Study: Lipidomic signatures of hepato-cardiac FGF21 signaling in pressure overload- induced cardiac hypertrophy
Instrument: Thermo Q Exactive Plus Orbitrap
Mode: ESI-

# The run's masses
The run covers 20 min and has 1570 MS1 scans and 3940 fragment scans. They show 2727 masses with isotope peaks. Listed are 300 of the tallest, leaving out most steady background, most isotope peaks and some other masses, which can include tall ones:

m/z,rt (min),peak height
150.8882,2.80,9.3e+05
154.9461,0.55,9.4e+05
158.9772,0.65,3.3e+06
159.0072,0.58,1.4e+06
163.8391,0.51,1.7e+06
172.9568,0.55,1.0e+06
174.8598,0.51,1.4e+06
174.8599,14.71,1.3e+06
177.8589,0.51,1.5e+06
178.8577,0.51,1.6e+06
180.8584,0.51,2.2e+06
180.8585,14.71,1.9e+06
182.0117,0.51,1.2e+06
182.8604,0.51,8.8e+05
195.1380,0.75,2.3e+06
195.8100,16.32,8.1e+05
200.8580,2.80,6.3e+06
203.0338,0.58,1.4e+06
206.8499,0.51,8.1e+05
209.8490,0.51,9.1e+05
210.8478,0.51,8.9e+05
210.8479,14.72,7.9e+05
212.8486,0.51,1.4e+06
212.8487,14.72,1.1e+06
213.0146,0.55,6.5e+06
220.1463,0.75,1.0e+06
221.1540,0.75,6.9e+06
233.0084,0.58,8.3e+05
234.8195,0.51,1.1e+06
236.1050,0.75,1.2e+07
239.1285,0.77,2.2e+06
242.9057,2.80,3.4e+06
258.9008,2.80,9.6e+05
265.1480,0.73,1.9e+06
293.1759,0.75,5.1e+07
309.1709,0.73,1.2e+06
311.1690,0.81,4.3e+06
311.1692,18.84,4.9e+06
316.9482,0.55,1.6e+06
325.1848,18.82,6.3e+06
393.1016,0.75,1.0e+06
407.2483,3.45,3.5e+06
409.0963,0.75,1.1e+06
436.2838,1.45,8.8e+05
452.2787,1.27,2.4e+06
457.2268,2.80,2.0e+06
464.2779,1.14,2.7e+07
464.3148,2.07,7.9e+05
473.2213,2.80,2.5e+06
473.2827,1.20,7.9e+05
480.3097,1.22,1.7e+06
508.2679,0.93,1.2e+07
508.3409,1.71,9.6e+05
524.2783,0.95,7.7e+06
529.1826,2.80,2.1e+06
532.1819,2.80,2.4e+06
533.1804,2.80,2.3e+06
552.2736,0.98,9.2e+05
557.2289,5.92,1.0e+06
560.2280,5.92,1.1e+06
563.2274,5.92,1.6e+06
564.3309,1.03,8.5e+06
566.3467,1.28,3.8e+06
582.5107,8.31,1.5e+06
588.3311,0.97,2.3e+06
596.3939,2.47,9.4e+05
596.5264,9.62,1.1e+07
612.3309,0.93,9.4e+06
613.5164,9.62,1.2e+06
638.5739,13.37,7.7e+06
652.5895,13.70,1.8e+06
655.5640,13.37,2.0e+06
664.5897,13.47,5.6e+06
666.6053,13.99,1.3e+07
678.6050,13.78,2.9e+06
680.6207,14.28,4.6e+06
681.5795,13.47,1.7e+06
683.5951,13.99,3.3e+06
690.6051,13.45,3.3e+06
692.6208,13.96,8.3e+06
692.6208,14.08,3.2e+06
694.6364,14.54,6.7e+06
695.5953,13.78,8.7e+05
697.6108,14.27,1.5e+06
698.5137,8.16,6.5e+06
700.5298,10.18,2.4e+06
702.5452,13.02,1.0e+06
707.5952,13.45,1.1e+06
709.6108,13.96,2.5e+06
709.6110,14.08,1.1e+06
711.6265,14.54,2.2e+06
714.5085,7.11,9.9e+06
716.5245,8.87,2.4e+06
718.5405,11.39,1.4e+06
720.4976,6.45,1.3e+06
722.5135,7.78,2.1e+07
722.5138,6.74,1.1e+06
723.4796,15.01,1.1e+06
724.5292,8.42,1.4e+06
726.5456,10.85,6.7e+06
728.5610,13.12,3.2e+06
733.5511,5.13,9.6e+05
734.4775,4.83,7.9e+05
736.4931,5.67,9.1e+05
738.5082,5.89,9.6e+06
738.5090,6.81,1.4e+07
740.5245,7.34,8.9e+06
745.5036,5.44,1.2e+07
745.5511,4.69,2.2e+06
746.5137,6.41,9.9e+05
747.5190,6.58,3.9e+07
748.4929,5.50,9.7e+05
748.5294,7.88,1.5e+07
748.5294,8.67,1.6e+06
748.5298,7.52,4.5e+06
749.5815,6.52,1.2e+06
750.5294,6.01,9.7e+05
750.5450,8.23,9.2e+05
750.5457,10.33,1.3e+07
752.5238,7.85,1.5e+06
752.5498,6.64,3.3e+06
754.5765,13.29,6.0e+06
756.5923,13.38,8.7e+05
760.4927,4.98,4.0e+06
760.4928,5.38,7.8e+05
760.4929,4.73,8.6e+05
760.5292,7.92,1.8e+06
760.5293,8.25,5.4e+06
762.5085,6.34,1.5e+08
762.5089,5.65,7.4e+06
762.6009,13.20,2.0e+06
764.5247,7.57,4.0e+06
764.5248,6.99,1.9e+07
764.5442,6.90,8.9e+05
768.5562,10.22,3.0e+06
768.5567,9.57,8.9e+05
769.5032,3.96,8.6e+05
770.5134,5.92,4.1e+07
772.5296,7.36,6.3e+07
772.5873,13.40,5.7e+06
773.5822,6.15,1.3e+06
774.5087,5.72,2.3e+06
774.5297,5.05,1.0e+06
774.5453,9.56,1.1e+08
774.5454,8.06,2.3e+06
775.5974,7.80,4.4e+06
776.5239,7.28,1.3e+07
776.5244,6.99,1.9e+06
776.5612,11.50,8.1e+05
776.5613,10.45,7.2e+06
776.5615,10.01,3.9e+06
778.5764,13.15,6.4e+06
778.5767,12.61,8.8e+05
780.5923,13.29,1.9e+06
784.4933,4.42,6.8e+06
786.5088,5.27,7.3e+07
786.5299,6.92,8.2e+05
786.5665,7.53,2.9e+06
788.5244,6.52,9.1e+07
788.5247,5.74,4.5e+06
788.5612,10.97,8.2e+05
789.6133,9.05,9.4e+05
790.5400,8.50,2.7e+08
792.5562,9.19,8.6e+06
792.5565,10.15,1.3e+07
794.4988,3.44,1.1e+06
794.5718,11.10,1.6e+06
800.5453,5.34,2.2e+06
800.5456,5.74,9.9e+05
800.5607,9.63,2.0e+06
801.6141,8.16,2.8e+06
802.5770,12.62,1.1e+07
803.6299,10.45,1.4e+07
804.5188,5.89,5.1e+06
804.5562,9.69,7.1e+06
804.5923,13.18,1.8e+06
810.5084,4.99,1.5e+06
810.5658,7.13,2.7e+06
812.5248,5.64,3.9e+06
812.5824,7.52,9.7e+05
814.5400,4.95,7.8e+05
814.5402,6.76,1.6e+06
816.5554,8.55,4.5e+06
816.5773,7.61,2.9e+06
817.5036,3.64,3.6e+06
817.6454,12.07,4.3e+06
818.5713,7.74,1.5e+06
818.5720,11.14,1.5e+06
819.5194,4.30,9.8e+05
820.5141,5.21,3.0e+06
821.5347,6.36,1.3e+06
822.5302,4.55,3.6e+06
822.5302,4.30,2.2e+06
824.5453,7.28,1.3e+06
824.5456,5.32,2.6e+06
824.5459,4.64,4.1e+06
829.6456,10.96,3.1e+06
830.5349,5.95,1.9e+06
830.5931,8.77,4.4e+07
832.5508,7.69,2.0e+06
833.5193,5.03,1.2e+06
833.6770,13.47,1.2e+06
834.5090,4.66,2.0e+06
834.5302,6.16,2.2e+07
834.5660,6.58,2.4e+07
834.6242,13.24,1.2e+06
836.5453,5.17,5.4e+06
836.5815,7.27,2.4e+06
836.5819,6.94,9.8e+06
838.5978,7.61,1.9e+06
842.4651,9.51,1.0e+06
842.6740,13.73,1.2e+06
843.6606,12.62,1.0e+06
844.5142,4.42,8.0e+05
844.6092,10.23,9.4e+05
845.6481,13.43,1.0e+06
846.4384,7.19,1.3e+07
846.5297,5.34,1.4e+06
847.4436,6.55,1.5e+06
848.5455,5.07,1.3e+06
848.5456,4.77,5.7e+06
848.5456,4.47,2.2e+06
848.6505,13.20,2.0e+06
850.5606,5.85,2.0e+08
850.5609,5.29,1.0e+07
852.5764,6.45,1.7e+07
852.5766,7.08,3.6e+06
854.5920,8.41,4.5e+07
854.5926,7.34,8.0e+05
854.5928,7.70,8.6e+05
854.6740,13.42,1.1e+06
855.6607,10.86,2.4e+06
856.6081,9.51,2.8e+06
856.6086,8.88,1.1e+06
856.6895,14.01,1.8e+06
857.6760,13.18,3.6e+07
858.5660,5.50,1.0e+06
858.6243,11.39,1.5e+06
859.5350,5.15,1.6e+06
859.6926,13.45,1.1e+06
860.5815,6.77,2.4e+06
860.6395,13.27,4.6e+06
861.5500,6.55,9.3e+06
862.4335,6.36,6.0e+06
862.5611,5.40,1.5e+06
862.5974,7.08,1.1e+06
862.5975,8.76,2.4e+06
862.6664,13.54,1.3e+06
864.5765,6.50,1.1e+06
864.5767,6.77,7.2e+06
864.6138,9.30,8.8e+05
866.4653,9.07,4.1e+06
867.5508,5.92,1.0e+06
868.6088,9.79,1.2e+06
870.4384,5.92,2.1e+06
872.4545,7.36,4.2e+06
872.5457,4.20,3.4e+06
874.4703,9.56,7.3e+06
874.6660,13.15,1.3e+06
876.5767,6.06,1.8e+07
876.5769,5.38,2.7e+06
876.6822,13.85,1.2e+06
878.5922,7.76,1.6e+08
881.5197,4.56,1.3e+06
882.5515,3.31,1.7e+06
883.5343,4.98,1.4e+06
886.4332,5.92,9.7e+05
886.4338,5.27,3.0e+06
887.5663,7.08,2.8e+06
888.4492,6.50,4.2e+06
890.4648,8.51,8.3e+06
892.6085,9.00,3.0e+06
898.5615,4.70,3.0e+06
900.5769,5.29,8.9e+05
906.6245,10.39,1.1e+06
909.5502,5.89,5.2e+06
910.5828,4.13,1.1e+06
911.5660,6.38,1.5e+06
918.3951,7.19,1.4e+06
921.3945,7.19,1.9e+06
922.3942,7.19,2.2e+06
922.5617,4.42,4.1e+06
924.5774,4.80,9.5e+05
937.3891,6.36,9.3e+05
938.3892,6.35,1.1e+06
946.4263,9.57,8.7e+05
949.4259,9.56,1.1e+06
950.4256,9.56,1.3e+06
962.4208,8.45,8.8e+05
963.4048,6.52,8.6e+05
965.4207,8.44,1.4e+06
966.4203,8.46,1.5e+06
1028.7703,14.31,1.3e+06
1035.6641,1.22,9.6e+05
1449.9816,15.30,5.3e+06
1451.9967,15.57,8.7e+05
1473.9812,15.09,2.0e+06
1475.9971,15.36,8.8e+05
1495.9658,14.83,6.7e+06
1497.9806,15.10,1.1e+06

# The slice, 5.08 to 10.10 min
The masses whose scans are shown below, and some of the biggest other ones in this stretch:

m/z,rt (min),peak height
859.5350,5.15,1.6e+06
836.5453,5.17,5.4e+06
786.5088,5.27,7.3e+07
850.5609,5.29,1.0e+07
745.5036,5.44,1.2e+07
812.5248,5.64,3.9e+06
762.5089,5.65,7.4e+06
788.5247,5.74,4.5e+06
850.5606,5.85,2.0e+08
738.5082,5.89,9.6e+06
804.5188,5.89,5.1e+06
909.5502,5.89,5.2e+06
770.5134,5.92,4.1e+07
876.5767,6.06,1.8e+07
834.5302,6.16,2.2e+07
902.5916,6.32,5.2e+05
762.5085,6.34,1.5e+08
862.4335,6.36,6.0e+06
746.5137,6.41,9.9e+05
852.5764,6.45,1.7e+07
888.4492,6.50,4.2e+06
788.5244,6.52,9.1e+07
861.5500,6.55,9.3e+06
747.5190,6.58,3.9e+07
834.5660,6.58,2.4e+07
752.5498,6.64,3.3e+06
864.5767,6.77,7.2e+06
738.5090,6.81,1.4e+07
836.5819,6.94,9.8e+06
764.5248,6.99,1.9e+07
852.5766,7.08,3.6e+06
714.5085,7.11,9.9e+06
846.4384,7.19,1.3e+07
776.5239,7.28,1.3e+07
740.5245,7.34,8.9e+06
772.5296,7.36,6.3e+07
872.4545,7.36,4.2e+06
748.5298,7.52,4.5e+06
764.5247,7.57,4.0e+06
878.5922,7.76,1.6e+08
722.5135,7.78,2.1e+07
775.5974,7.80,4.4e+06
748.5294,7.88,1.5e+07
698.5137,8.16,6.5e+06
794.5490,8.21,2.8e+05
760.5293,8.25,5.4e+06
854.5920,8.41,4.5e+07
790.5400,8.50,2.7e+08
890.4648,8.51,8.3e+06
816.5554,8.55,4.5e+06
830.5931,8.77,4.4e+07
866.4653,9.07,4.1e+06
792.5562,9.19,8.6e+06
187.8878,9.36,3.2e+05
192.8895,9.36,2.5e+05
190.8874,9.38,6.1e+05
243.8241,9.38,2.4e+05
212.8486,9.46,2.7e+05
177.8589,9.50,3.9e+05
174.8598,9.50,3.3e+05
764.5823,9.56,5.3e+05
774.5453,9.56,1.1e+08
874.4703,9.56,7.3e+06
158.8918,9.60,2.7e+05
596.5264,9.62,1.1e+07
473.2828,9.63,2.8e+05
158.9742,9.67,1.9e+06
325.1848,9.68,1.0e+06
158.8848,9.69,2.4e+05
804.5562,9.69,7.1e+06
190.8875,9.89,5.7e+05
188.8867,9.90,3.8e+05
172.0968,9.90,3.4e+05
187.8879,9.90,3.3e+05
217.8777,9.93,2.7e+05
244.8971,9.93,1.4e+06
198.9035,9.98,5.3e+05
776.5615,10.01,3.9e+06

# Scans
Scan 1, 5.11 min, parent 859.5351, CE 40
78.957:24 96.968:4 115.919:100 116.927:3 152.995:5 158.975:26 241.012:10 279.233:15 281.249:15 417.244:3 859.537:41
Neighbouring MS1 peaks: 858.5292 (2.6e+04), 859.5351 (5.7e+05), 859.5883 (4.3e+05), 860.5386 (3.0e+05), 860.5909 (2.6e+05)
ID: The ion is C45H80O13P-. Some main peaks are unassigned, so the spectrum may be mixed.

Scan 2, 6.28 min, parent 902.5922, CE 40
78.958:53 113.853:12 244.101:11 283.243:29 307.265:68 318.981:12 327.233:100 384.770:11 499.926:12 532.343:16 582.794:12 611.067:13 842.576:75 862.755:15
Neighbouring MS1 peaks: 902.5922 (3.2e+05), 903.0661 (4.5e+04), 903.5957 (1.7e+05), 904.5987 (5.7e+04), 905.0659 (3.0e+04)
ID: C51H85NO10P-; most likely C50H84NO8P as [M+HCOO]-. No structure assigned.

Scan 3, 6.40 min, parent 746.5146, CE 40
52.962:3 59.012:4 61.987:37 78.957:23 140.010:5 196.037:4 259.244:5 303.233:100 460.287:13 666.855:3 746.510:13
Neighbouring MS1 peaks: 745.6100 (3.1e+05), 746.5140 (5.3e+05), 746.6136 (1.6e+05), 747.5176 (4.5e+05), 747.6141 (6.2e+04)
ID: The ion is C43H73NO7P-. Confidence 0.98. Likely class: Glycerophospholipids.
Annotated peaks:
259.244 = C19H31-
303.233 = C20H31O2-
746.510 = C43H73NO7P- precursor

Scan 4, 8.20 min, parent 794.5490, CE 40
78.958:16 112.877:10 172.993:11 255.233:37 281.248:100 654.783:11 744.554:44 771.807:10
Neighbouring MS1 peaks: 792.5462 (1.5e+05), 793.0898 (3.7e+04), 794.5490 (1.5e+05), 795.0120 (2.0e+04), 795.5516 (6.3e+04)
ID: Tentative composition C42H82ClNO8P-. Confidence 0.71.
Annotated peaks:
255.233 = C16H31O2-
281.248 = C18H33O2-

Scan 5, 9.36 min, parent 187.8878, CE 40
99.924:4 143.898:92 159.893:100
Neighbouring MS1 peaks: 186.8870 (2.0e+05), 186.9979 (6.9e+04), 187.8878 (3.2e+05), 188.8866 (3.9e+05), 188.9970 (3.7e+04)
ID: Reads as inorganic or metal-containing ion. Confidence 0.80.

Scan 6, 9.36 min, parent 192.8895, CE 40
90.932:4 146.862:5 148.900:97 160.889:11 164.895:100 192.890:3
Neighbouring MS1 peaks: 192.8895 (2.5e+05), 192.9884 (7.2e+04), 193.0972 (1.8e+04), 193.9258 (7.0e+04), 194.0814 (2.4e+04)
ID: Reads as inorganic or metal-containing ion. Confidence 0.80.

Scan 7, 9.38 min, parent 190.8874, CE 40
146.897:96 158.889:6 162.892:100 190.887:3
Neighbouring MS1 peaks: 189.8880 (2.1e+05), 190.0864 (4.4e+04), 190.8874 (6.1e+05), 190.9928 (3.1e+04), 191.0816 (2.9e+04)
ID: Reads as inorganic or metal-containing ion. Confidence 0.80.

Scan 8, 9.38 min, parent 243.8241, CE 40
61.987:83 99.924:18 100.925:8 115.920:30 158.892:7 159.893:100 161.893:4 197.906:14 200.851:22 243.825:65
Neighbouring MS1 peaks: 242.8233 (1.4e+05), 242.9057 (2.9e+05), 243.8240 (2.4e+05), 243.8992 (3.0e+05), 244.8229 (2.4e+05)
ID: Reads as inorganic or metal-containing ion. Confidence 0.80. The spectrum may be mixed.

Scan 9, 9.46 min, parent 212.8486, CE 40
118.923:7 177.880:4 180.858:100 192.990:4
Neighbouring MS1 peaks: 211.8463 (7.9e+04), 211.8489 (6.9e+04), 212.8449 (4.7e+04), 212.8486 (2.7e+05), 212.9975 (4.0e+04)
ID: Reads as inorganic or metal-containing ion. Confidence 0.80.

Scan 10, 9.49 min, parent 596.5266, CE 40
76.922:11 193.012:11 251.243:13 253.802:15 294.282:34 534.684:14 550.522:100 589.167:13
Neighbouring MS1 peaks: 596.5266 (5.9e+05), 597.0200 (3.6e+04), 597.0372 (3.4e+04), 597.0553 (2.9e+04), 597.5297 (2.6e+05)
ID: The ion is C36H70NO5-. A better scan would help confirm this.

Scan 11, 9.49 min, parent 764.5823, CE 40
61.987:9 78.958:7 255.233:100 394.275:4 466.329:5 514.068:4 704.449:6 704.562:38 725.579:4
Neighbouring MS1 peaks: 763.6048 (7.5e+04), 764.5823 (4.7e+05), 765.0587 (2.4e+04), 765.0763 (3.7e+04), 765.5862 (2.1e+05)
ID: C41H83NO9P-; most likely C40H82NO7P as [M+HCOO]-. No structure assigned. Confidence 0.96.
Annotated peaks:
255.233 = C16H31O2-
394.275 = C26H36NO2-

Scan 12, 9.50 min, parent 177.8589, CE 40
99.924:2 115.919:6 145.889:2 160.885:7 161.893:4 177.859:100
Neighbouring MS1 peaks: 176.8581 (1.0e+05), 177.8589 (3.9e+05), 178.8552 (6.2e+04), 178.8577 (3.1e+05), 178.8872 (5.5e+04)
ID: Reads as inorganic or metal-containing ion. Confidence 0.80.

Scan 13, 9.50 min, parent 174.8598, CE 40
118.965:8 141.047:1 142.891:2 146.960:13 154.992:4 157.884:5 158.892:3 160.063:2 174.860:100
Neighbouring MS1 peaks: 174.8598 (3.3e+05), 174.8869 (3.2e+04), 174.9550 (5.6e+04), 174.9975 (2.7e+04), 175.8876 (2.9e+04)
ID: Reads as inorganic or metal-containing ion. Confidence 0.80.

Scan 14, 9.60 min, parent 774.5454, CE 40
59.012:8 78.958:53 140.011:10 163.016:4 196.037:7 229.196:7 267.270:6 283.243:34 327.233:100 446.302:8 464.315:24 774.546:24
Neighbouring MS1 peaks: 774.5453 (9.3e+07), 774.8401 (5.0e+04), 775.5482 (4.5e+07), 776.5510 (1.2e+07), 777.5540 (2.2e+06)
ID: Tentatively the lipid PE O-40:7 (C45H78NO7P, [M-H]-). Confidence 0.58.
Annotated peaks:
196.037 = C5H11NO5P-
229.196 = C17H25-
267.270 = C18H35O-
283.243 = C21H31-
327.233 = C22H31O2-
464.315 = C23H47NO6P-
774.546 = C45H77NO7P- precursor

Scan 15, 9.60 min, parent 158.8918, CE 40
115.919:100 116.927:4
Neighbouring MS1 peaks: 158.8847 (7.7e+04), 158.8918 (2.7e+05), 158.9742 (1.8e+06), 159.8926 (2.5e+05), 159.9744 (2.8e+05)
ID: Reads as inorganic or metal-containing ion. Confidence 0.80. The spectrum may be mixed.

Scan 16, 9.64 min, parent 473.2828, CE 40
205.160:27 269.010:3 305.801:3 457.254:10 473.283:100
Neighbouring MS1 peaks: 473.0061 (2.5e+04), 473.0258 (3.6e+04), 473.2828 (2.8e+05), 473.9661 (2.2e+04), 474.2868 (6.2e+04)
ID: Tentative composition C28H42O4P-. Confidence 0.53.
Possible structures for C28H43O4P [M-H]- (probability):
CC(C)(C)CC(C)(C)c1ccc(OP(=O)(O)Oc2ccc(C(C)(C)CC(C)(C)C)cc2)cc1 (36%)
none of these (64%)
Annotated peaks:
205.160 = C14H21O-
473.283 = C28H42O4P- precursor

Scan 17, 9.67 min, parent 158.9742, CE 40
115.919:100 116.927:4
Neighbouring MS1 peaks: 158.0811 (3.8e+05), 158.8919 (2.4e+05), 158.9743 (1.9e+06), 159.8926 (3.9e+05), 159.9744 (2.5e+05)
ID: Reads as inorganic or metal-containing ion. Confidence 0.80.

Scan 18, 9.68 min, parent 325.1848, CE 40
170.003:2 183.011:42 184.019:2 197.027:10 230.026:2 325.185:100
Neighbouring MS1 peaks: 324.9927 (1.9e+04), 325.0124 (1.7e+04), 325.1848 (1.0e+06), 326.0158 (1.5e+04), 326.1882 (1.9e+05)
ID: [M-H]- of C18H30O3S; a weak lead is 4-dodecan-6-ylbenzenesulfonic acid, CCCCCCC(CCCCC)c1ccc(S(=O)(=O)O)cc1 or something close to it. Confidence 0.52.
Annotated peaks:
183.011 = C8H7O3S- (C10H22 lost)
197.027 = C9H9O3S- (C9H20 lost)
325.185 = C18H29O3S- precursor

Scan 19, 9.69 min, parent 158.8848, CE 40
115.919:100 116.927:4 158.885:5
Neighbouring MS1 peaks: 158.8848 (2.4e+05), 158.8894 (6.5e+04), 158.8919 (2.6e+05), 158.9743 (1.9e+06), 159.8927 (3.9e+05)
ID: Reads as inorganic or metal-containing ion. Confidence 0.80. The spectrum may be mixed.

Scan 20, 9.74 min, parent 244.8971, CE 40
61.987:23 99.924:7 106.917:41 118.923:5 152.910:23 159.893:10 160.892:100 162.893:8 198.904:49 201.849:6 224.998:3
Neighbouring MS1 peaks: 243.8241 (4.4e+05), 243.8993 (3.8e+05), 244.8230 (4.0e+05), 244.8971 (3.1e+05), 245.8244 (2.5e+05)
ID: Reads as inorganic or metal-containing ion. Confidence 0.80. The spectrum may be mixed.

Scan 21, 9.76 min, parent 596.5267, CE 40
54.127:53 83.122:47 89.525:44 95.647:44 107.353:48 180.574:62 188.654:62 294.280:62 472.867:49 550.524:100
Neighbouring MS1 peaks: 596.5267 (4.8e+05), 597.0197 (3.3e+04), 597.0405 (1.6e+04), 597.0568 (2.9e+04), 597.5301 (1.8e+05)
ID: The ion is C36H70NO5-. Some main peaks are unassigned, so the spectrum may be mixed.

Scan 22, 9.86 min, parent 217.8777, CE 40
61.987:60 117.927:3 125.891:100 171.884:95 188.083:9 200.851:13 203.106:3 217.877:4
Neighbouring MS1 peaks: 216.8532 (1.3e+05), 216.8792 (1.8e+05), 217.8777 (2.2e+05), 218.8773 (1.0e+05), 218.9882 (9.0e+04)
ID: Reads as inorganic or metal-containing ion. Confidence 0.80.

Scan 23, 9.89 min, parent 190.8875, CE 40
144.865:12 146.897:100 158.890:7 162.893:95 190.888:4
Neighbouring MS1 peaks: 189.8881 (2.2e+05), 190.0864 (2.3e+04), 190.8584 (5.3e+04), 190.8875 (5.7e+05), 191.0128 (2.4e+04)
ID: Reads as inorganic or metal-containing ion. Confidence 0.80.

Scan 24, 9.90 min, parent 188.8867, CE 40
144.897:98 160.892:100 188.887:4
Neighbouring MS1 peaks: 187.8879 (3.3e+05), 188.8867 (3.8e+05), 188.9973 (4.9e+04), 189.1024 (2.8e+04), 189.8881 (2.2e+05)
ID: Reads as inorganic or metal-containing ion. Confidence 0.80.

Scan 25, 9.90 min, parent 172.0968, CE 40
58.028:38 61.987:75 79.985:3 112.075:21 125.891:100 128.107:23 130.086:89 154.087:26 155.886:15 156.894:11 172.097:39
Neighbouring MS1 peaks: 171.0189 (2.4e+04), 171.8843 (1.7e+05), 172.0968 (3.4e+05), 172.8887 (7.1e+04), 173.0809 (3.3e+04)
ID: Tentative composition C8H14NO3-. Some main peaks are unassigned, so the spectrum may be mixed.

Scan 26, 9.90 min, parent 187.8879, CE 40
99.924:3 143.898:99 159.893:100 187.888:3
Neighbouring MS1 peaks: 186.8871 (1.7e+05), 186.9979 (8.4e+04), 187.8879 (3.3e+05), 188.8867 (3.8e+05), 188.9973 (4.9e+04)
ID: Reads as inorganic or metal-containing ion. Confidence 0.80.

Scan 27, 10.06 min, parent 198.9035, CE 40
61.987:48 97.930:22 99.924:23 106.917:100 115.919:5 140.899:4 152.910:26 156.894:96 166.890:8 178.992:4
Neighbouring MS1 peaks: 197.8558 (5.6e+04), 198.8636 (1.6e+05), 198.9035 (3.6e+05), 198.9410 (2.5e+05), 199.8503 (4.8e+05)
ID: Reads as inorganic or metal-containing ion. Confidence 0.80. The spectrum may be mixed.

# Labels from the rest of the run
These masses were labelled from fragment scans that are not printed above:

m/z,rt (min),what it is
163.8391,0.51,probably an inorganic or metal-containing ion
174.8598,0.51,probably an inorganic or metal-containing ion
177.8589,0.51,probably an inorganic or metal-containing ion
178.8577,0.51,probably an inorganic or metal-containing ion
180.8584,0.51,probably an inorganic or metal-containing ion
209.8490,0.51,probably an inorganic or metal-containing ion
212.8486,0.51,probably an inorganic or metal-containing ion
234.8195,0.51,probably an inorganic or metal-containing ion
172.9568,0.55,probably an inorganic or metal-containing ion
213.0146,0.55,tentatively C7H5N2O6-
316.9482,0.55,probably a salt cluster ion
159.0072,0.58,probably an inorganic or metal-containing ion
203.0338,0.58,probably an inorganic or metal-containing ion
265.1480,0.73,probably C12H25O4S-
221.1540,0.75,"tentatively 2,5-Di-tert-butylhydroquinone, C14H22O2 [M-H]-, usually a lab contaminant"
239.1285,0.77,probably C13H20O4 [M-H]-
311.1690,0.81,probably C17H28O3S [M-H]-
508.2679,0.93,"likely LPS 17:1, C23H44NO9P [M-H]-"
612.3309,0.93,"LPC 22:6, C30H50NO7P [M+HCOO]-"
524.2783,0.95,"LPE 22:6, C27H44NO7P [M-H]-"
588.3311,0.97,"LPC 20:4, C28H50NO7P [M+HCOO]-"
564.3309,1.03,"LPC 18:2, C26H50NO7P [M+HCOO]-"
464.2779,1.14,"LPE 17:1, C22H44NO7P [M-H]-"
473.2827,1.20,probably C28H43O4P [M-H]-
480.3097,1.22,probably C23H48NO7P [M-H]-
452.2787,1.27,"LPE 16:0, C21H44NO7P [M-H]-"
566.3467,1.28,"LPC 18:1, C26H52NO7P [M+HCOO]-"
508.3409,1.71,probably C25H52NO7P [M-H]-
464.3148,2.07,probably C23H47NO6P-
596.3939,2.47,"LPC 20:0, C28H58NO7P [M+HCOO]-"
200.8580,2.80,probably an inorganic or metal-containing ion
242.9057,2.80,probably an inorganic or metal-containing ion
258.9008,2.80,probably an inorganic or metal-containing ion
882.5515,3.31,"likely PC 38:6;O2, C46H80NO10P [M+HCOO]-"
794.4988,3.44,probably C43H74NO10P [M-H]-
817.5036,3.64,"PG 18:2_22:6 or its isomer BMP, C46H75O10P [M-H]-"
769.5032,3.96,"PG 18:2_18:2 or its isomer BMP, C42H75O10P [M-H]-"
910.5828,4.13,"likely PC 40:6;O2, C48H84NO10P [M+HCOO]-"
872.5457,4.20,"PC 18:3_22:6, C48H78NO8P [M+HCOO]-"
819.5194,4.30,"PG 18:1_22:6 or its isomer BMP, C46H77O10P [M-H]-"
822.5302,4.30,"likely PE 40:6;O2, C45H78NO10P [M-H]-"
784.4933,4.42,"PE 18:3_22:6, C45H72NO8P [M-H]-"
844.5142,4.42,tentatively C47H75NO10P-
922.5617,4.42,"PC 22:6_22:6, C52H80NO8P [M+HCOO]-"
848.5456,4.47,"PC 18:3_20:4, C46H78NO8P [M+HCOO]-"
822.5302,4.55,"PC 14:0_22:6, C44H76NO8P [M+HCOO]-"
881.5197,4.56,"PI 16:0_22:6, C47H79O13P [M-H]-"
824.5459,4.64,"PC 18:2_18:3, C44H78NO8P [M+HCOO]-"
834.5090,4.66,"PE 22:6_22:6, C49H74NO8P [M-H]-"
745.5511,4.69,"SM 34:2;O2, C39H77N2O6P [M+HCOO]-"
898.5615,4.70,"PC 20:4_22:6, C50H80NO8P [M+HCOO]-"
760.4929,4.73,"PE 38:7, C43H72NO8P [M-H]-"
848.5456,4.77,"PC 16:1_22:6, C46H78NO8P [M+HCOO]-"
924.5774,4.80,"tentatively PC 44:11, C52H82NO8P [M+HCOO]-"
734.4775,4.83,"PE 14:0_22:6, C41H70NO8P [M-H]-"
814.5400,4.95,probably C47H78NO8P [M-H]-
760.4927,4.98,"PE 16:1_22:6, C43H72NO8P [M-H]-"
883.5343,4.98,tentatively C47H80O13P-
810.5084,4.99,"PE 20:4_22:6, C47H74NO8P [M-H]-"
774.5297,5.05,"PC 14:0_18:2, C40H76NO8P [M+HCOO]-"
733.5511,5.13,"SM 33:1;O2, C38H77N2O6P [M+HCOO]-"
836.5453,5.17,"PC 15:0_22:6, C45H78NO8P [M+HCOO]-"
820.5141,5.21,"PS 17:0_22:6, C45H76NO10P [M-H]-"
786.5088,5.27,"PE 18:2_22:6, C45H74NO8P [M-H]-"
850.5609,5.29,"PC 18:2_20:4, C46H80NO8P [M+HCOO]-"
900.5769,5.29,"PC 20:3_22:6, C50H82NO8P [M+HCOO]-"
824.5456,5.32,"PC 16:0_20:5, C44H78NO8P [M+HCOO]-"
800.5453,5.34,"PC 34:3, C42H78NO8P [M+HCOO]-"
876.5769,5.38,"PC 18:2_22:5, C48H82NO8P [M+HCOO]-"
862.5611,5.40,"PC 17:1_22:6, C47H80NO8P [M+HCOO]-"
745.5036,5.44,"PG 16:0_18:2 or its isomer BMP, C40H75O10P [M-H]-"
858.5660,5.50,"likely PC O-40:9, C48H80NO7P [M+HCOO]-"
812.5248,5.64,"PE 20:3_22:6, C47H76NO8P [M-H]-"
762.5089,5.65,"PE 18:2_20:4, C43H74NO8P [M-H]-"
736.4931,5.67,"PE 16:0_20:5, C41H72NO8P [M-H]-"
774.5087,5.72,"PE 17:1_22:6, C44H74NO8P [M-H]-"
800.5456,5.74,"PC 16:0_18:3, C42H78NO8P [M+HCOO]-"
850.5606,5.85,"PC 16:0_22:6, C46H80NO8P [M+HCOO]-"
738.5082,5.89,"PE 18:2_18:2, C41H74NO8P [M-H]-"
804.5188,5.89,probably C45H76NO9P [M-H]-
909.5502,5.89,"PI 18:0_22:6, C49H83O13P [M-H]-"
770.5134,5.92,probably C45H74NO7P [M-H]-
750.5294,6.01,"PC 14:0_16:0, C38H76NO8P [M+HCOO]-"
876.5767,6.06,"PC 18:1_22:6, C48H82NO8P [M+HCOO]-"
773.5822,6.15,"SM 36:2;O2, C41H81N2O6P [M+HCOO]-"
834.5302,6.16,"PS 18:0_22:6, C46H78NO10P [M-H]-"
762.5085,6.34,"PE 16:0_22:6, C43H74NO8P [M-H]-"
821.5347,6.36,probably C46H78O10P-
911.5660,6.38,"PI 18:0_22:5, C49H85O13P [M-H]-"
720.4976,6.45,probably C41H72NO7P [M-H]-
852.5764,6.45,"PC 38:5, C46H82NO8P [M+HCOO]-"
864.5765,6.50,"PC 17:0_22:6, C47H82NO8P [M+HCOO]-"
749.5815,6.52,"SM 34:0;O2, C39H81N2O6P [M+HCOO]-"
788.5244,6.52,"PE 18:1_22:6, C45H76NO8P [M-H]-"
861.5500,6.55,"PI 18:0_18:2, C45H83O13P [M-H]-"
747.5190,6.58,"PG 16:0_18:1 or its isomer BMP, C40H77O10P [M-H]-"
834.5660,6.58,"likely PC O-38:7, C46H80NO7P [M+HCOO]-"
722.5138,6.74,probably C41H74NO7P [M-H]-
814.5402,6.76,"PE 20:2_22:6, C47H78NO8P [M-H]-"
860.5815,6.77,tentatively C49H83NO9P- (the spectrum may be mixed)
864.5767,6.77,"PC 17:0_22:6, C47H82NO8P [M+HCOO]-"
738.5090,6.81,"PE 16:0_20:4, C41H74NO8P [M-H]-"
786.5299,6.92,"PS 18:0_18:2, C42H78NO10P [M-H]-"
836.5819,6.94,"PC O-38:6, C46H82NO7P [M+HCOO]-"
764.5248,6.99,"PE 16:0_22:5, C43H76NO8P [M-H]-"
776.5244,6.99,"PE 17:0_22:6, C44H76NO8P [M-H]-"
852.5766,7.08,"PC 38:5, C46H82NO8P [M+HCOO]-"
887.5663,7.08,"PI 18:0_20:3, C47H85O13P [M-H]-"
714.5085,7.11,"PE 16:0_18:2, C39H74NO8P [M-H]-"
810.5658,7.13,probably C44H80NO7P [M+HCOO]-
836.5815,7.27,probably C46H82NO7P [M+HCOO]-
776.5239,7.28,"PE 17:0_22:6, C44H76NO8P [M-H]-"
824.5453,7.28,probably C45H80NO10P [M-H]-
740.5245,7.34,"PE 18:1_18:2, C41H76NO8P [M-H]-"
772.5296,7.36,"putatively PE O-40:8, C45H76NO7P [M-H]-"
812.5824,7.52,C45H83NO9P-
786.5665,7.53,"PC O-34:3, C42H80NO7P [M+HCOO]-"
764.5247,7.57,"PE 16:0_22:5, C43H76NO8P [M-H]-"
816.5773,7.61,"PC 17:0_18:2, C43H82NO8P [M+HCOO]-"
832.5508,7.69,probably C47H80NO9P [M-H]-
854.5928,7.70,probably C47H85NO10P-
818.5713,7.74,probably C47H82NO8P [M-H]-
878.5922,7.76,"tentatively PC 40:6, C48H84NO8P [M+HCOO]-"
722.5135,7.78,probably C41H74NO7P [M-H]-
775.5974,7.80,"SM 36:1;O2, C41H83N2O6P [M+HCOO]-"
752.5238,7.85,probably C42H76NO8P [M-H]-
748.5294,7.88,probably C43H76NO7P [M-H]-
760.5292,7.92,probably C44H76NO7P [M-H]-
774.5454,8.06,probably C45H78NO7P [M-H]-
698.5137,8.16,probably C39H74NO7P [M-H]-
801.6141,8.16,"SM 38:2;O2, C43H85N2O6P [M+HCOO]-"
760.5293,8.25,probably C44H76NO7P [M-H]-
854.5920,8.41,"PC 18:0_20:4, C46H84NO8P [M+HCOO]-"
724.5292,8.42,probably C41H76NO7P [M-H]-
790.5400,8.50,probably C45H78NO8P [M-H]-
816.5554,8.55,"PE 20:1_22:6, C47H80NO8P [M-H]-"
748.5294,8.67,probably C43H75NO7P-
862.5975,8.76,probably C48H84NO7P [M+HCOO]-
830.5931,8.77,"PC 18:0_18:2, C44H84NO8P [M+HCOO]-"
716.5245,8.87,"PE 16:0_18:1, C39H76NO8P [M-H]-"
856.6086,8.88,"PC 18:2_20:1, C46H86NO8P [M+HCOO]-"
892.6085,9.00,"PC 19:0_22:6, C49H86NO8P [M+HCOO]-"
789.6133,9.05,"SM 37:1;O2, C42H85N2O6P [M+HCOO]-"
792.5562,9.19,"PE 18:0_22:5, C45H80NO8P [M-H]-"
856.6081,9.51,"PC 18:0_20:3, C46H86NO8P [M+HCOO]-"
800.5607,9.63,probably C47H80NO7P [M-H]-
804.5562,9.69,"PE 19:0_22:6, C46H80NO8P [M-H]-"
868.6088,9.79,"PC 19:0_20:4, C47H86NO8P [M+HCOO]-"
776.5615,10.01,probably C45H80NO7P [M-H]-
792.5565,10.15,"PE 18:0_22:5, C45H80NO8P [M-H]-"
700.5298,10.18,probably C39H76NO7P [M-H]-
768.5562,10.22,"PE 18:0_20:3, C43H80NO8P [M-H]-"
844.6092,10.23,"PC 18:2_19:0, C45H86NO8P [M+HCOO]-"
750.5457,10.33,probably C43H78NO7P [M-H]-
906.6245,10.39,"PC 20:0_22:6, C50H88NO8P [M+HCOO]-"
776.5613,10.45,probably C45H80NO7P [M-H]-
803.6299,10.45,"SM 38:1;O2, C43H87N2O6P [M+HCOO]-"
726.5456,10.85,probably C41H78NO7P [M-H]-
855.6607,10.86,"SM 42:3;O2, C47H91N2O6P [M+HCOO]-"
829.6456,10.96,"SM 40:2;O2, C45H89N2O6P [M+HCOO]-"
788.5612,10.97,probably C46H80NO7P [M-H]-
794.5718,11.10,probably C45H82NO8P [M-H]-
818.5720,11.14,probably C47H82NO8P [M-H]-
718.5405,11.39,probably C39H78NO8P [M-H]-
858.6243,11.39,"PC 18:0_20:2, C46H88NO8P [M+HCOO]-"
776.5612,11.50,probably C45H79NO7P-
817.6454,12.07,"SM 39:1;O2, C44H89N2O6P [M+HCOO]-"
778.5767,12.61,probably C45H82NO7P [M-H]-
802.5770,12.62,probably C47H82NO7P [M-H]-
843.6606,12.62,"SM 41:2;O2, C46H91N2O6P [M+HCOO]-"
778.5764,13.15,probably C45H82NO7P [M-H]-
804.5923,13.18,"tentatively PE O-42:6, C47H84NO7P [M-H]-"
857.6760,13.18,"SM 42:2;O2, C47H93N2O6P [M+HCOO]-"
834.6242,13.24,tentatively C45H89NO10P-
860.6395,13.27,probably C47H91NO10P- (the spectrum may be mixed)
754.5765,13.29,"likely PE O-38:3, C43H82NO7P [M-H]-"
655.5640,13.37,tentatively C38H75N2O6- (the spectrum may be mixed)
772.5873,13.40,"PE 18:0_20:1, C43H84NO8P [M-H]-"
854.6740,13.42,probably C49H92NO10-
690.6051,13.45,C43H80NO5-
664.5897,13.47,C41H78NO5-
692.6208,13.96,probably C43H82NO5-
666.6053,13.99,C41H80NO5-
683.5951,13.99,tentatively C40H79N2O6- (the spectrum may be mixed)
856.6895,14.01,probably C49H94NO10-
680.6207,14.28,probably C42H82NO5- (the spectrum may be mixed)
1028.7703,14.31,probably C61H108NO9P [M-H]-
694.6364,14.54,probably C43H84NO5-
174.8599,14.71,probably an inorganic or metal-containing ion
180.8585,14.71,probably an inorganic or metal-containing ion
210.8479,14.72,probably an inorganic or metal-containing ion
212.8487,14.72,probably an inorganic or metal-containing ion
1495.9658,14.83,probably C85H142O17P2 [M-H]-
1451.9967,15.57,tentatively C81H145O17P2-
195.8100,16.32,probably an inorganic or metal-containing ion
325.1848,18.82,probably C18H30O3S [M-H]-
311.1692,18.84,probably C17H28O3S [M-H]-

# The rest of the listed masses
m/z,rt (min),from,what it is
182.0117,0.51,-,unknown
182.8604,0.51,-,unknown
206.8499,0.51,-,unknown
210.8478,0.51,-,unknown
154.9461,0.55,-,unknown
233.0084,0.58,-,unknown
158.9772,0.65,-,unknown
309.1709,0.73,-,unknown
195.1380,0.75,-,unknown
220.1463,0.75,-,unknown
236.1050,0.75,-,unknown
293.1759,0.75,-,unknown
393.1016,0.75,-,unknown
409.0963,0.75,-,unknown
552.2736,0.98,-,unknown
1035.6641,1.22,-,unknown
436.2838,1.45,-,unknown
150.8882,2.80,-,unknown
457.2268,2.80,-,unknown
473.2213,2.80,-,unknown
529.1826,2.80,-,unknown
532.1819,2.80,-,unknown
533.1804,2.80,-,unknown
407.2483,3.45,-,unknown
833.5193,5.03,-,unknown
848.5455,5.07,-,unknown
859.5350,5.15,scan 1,probably C45H80O13P- (the spectrum may be mixed)
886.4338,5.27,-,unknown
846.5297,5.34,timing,probably [M-H+HCOONa]- of the molecule that gives 824.5456 (PC 16:0_20:5)
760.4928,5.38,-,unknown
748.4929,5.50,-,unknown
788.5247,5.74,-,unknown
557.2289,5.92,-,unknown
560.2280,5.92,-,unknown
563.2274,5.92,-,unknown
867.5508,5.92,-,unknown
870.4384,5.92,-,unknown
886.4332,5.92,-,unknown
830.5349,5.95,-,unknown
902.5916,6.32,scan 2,probably C50H84NO8P [M+HCOO]-
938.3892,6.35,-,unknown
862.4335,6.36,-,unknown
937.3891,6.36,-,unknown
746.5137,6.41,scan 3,C43H73NO7P-
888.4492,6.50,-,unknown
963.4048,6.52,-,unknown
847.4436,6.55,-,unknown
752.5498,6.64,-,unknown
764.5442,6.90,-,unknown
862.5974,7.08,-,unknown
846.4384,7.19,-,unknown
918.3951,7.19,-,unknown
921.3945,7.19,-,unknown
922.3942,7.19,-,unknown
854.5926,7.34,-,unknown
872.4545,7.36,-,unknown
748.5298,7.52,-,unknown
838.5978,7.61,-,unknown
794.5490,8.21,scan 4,tentatively C42H82ClNO8P-
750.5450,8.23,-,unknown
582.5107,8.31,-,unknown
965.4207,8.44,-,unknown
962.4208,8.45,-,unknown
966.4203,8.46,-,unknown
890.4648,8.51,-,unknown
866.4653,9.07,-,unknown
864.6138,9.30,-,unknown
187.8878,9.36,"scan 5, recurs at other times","probably an inorganic or metal-containing ion (perhaps background, or a peak's tail)"
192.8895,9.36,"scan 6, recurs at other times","probably an inorganic or metal-containing ion (perhaps background, or a peak's tail)"
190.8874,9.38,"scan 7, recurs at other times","probably an inorganic or metal-containing ion (perhaps background, or a peak's tail)"
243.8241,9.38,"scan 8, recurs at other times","probably an inorganic or metal-containing ion (perhaps background, or a peak's tail)"
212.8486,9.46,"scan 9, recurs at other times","probably an inorganic or metal-containing ion (perhaps background, or a peak's tail)"
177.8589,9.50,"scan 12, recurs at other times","probably an inorganic or metal-containing ion (perhaps background, or a peak's tail)"
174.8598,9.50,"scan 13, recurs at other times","probably an inorganic or metal-containing ion (perhaps background, or a peak's tail)"
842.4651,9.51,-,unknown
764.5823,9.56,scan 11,probably C40H82NO7P [M+HCOO]-
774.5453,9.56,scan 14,"tentatively PE O-40:7, C45H78NO7P [M-H]-"
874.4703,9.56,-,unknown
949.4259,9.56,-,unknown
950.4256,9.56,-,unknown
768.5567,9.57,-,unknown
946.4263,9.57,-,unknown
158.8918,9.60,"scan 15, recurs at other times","probably an inorganic or metal-containing ion (perhaps background, or a peak's tail)"
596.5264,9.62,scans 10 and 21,probably C36H70NO5-
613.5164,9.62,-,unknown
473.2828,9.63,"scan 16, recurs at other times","tentatively C28H42O4P- (perhaps background, or a peak's tail)"
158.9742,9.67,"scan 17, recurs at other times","probably an inorganic or metal-containing ion (perhaps background, or a peak's tail)"
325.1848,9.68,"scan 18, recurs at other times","tentatively 4-dodecan-6-ylbenzenesulfonic acid or an isomer, C18H30O3S [M-H]-, usually a lab contaminant (perhaps background, or a peak's tail)"
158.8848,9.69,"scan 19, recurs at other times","probably an inorganic or metal-containing ion (perhaps background, or a peak's tail)"
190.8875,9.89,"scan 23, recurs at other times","probably an inorganic or metal-containing ion (perhaps background, or a peak's tail)"
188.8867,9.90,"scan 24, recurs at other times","probably an inorganic or metal-containing ion (perhaps background, or a peak's tail)"
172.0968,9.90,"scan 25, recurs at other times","tentatively C8H14NO3- (the spectrum may be mixed) (perhaps background, or a peak's tail)"
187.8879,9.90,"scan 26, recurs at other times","probably an inorganic or metal-containing ion (perhaps background, or a peak's tail)"
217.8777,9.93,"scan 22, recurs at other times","probably an inorganic or metal-containing ion (perhaps background, or a peak's tail)"
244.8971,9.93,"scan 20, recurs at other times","probably an inorganic or metal-containing ion (perhaps background, or a peak's tail)"
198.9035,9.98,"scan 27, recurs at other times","probably an inorganic or metal-containing ion (perhaps background, or a peak's tail)"
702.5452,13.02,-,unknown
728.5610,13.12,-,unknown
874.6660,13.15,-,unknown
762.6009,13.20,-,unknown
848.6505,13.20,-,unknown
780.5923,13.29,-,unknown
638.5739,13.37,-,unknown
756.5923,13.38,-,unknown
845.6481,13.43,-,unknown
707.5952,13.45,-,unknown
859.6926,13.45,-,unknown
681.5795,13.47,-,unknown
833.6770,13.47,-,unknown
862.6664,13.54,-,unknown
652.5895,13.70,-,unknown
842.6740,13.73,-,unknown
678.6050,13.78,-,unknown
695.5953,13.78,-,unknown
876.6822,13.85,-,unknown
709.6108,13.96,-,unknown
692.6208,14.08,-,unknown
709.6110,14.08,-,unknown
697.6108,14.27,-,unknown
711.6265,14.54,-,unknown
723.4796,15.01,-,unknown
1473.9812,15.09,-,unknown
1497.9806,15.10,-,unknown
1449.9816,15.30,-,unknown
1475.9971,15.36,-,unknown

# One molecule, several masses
- At 5.32 min, 2 masses probably come from one molecule, PC 16:0_20:5 (C44H78NO8P): 824.5456 [M+HCOO]- and 846.5297 [M-H+HCOONa]-.